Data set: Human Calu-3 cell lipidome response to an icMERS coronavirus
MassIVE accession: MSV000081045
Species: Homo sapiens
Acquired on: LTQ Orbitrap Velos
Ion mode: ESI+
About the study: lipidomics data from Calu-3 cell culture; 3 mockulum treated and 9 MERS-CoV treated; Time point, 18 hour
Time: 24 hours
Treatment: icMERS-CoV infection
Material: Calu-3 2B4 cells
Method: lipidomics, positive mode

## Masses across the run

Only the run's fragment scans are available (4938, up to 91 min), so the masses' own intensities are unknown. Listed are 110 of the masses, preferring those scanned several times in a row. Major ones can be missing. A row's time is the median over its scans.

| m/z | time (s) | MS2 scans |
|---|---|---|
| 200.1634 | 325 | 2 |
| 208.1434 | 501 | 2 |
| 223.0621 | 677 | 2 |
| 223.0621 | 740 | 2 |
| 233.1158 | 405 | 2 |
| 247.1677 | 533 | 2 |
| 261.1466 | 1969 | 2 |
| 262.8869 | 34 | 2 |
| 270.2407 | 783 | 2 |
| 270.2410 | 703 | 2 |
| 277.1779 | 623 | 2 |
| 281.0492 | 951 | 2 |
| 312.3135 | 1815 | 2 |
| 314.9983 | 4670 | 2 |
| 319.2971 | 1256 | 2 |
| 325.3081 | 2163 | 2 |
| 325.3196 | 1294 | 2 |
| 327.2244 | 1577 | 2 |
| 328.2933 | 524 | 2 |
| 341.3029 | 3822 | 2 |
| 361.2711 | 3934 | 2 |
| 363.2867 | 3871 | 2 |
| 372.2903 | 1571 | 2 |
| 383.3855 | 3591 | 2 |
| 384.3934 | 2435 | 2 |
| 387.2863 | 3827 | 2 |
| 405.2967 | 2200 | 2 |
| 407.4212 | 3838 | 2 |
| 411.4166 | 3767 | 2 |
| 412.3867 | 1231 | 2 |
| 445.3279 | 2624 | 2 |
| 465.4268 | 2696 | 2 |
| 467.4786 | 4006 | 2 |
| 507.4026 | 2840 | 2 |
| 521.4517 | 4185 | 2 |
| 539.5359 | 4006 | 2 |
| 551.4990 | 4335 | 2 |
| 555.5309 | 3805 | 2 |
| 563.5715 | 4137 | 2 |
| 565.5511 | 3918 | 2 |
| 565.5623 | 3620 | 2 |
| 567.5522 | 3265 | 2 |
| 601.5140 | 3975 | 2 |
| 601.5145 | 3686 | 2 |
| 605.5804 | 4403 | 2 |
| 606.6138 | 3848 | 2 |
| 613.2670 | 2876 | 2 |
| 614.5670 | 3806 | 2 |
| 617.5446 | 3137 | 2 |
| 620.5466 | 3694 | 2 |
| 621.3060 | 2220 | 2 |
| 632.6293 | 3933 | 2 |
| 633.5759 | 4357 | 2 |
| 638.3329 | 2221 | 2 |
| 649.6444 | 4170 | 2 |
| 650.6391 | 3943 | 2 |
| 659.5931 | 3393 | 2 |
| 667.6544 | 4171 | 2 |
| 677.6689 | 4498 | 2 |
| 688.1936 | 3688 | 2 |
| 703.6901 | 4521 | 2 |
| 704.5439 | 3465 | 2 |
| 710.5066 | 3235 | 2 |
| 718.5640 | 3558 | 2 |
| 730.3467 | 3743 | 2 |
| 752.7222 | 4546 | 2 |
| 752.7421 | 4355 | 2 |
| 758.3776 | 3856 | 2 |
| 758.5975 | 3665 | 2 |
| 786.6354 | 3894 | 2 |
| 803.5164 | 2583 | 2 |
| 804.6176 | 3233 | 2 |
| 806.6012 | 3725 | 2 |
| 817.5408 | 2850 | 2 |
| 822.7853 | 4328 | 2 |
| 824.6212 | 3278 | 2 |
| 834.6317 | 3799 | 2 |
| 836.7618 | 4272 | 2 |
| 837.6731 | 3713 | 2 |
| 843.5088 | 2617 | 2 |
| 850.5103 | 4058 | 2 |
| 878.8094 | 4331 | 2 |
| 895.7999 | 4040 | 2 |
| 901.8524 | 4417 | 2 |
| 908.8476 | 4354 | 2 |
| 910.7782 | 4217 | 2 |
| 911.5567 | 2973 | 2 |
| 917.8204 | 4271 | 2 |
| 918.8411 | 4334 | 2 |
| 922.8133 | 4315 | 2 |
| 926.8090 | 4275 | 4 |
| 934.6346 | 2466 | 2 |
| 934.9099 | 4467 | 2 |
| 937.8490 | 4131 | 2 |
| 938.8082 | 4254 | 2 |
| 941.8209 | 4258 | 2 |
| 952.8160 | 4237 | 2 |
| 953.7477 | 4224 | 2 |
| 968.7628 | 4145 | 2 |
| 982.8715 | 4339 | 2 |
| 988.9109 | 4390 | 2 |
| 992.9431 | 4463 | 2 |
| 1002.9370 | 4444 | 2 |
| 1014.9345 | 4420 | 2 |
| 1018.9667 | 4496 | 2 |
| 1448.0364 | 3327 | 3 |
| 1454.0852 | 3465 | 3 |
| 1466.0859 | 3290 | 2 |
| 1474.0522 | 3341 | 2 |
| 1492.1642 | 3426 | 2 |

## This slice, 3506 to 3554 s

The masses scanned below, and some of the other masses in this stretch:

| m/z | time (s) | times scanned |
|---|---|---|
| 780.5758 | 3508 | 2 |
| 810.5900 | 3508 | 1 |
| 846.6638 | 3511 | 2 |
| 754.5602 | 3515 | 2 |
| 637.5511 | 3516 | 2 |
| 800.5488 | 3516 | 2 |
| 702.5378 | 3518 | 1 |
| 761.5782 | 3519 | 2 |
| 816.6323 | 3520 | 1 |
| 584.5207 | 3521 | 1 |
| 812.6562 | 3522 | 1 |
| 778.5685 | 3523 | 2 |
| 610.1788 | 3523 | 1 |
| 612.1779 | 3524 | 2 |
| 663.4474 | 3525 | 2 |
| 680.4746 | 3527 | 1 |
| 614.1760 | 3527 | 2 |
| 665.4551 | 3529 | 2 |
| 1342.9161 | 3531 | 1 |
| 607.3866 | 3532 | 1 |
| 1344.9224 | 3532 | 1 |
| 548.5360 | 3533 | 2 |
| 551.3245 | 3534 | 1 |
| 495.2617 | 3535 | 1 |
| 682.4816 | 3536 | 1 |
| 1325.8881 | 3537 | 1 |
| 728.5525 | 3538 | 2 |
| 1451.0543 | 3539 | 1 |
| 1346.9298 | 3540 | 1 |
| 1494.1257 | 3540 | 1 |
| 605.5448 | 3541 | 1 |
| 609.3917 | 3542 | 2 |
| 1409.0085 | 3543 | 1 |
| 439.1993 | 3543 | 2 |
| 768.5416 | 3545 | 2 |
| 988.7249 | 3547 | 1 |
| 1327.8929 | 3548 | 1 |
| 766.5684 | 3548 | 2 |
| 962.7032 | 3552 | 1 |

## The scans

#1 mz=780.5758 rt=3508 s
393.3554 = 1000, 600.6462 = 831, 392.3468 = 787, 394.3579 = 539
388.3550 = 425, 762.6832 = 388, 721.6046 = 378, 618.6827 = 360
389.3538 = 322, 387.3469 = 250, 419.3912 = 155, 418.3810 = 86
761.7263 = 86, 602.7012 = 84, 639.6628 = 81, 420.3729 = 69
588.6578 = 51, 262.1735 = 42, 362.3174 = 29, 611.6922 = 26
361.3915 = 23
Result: Ion formula C45H81NO7P+; adduct and structure open. The selected precursor is its M+2 isotope peak.

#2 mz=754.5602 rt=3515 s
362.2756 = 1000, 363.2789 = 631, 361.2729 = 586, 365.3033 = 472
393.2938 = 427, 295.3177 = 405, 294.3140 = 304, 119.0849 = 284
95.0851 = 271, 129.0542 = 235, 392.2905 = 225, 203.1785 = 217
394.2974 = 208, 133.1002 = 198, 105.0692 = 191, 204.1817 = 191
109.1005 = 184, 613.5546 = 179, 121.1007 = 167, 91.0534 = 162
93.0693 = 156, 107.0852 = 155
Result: Fragments with one fitting formula: 133.1002 C10H13+, 129.0542 C6H9O3+, 121.1007 C9H13+, 119.0849 C9H11+, 109.1005 C8H13+, 107.0852 C8H11+, 105.0692 C8H9+, 95.0851 C7H11+, 93.0693 C7H9+, 91.0534 C7H7+.

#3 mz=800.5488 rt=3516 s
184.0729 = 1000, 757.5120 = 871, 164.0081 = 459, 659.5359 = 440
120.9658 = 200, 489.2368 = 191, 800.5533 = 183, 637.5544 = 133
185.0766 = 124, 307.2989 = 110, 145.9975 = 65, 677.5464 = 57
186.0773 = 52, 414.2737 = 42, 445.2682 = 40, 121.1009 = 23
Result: Best ion formula, uncertain: C45H80NNaO7P+. Likely class: Glycerophospholipids.
Peak formulas, by exact mass:
145.9975 C2H6NNaO3P+
164.0081 C2H8NNaO4P+
307.2989 C21H39O+
489.2368 C25H39NaO6P+
637.5544 C43H73O3+
757.5120 C43H75NaO7P+ (C2H5N lost)
800.5533 C45H80NNaO7P+ (precursor)

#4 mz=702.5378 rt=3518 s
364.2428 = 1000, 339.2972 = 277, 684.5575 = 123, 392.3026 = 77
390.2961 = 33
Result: Ion formula C39H77NO7P+; adduct and structure open. This scan alone may not settle the call.

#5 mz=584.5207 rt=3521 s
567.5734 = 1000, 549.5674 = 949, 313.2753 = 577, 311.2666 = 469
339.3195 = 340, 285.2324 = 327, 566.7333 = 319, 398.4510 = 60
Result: Best ion formula, uncertain: C35H70NO5+. Much of the strong signal is not assigned to this ion.

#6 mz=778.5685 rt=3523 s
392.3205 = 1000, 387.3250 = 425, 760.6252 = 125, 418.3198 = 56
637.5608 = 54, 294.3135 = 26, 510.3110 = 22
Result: Best ion formula, uncertain: C45H81NO7P+.
Peak formulas, by exact mass:
387.3250 C26H43O2+

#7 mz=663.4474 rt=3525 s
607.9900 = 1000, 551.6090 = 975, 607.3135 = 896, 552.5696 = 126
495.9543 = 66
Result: Ion formula C42H64O4P+; adduct and structure open. This scan alone may not settle the call. Much of the strong signal is not assigned to this ion.

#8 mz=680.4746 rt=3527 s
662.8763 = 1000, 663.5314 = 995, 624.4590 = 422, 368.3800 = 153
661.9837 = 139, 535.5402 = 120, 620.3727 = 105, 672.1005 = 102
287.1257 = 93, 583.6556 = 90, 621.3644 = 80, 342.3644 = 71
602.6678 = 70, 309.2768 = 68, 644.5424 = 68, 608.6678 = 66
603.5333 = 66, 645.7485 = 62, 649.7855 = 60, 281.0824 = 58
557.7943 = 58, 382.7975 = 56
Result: Best ion formula, uncertain: C42H67NO4P+. Another ion of the same compound would help confirm this.

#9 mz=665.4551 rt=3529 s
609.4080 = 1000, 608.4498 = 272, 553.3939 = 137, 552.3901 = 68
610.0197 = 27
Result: Best ion formula, uncertain: C42H64O4P+. The selected precursor is its M+2 isotope peak.

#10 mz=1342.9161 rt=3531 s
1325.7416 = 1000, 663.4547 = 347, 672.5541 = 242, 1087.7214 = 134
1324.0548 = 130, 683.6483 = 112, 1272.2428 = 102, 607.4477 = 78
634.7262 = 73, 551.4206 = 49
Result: Best ion formula, uncertain: C84H130NO8P2+. Another ion of the same compound would help confirm this. Much of the strong signal is not assigned to this ion.

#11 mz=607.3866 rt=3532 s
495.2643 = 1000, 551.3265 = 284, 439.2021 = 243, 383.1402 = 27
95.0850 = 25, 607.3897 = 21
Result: C38H56O4P+; most likely C38H55O4P as [M+H]+. No structure assigned.
Peak formulas, by exact mass:
439.2021 C26H32O4P+
495.2643 C30H40O4P+
551.3265 C34H48O4P+ (C4H8 lost)
607.3897 C38H56O4P+ (precursor)
Ranked candidates for C38H55O4P [M+H]+:
CC(C)(C)c1ccc(OP(=O)(Oc2ccc(C(C)(C)C)cc2C(C)(C)C)Oc2ccc(C(C)(C)C)cc2C(C)(C)C)cc1 (in silico) 16%
(2-tert-butylphenyl) bis(2,4-ditert-butylphenyl) phosphate, CC(C)(C)c1ccc(OP(=O)(Oc2ccccc2C(C)(C)C)Oc2ccc(C(C)(C)C)cc2C(C)(C)C)c(C(C)(C)C)c1 4%
none of these 80%

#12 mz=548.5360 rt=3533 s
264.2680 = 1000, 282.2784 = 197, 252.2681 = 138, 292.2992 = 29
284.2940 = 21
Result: Lipid: Cer 18:1;O2/18:0 (C36H71NO3, [M+H-H2O]+).
Peak formulas, by exact mass:
252.2681 C17H34N+
264.2680 C18H34N+
282.2784 C18H36NO+

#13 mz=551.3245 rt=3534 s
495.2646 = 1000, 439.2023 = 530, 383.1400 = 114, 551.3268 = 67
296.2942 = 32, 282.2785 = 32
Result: [M+H]+ of C34H47O4P; best candidate, uncertain: bis(2,4-ditert-butylphenyl) phenyl phosphate, CC(C)(C)c1ccc(OP(=O)(Oc2ccccc2)Oc2ccc(C(C)(C)C)cc2C(C)(C)C)c(C(C)(C)C)c1.
Peak formulas, by exact mass:
383.1400 C22H24O4P+
439.2023 C26H32O4P+
495.2646 C30H40O4P+ (C4H8 lost)
551.3268 C34H48O4P+ (precursor)
Ranked candidates for C34H47O4P [M+H]+:
bis(2,4-ditert-butylphenyl) phenyl phosphate, CC(C)(C)c1ccc(OP(=O)(Oc2ccccc2)Oc2ccc(C(C)(C)C)cc2C(C)(C)C)c(C(C)(C)C)c1 54%
none of these 46%

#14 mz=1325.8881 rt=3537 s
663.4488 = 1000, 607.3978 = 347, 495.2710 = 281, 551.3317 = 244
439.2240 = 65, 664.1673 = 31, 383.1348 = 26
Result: Best ion formula, uncertain: C84H127O8P2+. Another ion of the same compound would help confirm this. Much of the strong signal is not assigned to this ion.

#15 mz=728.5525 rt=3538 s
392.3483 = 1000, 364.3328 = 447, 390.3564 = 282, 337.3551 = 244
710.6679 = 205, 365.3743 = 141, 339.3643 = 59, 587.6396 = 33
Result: Best ion formula, uncertain: C41H79NO7P+. This scan alone may not settle the call. Much of the strong signal is not assigned to this ion.

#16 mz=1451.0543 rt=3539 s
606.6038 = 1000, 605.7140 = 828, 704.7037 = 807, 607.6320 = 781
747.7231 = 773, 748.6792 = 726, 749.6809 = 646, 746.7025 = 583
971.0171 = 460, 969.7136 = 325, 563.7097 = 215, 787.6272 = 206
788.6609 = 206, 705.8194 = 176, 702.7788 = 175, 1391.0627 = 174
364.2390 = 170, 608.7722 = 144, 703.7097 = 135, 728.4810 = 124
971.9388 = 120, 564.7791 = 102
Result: Best ion formula, uncertain: C79H154NO17P2+. This scan alone may not settle the call. Much of the strong signal is not assigned to this ion.

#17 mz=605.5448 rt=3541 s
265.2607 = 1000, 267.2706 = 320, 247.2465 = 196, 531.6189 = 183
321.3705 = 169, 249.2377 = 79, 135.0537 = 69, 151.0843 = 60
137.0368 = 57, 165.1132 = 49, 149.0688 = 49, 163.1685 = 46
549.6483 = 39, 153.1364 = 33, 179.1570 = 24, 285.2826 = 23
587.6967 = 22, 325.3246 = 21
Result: Ion formula C39H73O4+; adduct and structure open. This scan alone may not settle the call.

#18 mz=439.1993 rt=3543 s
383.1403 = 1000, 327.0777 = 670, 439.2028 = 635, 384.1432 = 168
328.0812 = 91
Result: C26H32O4P+; most likely C26H31O4P as [M+H]+. No structure assigned.
Peak formulas, by exact mass:
327.0777 C18H16O4P+
383.1403 C22H24O4P+ (C4H8 lost)
439.2028 C26H32O4P+ (precursor)

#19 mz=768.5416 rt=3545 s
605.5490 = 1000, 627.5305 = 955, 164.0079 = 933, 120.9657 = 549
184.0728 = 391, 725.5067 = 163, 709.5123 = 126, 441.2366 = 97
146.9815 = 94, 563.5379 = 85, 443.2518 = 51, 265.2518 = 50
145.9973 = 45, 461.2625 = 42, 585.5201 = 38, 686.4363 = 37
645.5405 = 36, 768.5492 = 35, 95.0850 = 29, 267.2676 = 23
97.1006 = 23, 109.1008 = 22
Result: Ion formula C41H80NNaO8P+; adduct and structure open.
Peak formulas, by exact mass:
145.9973 C2H6NNaO3P+
146.9815 C2H5NaO4P+
164.0079 C2H8NNaO4P+
265.2518 C18H33O+
441.2366 C21H39NaO6P+
443.2518 C21H41NaO6P+
461.2625 C21H43NaO7P+
605.5490 C39H73O4+
627.5305 C39H72NaO4+
725.5067 C39H75NaO8P+ (C2H5N lost)
768.5492 C41H80NNaO8P+ (precursor)

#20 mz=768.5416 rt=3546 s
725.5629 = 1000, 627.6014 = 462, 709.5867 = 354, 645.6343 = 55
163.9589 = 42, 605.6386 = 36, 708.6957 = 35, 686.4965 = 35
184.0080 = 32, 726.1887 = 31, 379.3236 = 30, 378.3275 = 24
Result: Ion formula C41H80NNaO8P+; adduct and structure open. This scan alone may not settle the call. Much of the strong signal is not assigned to this ion.

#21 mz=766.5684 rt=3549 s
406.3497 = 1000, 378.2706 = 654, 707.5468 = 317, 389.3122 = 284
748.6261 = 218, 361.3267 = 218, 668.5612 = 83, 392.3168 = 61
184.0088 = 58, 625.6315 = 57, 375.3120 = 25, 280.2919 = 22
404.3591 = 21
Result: Best ion formula, uncertain: C44H81NO7P+.

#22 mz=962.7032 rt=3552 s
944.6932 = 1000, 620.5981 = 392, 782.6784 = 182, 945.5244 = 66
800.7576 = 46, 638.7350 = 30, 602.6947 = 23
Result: Best ion formula, uncertain: C52H100NO14+. This scan alone may not settle the call.

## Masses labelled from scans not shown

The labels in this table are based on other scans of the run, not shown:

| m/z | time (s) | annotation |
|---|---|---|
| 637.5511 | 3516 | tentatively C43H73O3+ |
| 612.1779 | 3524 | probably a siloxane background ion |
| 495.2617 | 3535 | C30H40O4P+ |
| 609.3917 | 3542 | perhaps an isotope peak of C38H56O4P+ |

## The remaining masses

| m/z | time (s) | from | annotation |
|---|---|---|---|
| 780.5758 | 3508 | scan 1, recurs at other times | perhaps an isotope peak of C45H81NO7P+ (perhaps background, or a peak's tail) |
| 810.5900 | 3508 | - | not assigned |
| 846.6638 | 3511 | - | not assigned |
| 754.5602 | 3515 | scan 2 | not assigned |
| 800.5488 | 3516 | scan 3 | tentatively C45H80NNaO7P+ |
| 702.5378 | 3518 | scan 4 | probably C39H77NO7P+ |
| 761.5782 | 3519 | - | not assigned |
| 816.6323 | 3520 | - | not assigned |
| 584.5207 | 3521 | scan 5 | tentatively C35H70NO5+ (the spectrum may be mixed) |
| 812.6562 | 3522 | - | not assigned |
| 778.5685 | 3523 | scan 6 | tentatively C45H81NO7P+ |
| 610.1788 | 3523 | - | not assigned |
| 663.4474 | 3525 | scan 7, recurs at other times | probably C42H64O4P+ (the spectrum may be mixed) (perhaps background, or a peak's tail) |
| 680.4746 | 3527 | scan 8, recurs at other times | tentatively C42H67NO4P+ (perhaps background, or a peak's tail) |
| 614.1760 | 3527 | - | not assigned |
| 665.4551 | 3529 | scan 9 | perhaps an isotope peak of C42H64O4P+ |
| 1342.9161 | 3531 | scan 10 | tentatively C84H130NO8P2+ (the spectrum may be mixed) |
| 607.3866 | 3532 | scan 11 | probably C38H55O4P [M+H]+ |
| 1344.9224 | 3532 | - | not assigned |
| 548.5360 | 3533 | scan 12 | Cer 18:1;O2/18:0, C36H71NO3 [M+H-H2O]+ |
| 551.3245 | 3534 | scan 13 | tentatively bis(2,4-ditert-butylphenyl) phenyl phosphate, C34H47O4P [M+H]+, usually a lab contaminant |
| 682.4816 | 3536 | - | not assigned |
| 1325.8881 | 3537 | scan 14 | tentatively C84H127O8P2+ (the spectrum may be mixed) |
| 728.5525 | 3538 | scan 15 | tentatively C41H79NO7P+ (the spectrum may be mixed) |
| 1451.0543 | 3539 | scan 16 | tentatively C79H154NO17P2+ (the spectrum may be mixed) |
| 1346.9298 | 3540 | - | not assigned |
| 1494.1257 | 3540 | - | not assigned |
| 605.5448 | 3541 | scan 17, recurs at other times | probably C39H73O4+ (perhaps background, or a peak's tail) |
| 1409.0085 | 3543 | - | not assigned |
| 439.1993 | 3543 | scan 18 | probably C26H31O4P [M+H]+ |
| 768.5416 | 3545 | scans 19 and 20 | C41H80NNaO8P+ |
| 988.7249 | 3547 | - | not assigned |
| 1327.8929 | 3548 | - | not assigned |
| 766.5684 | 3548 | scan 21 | tentatively C44H81NO7P+ |
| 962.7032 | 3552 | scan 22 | tentatively C52H100NO14+ |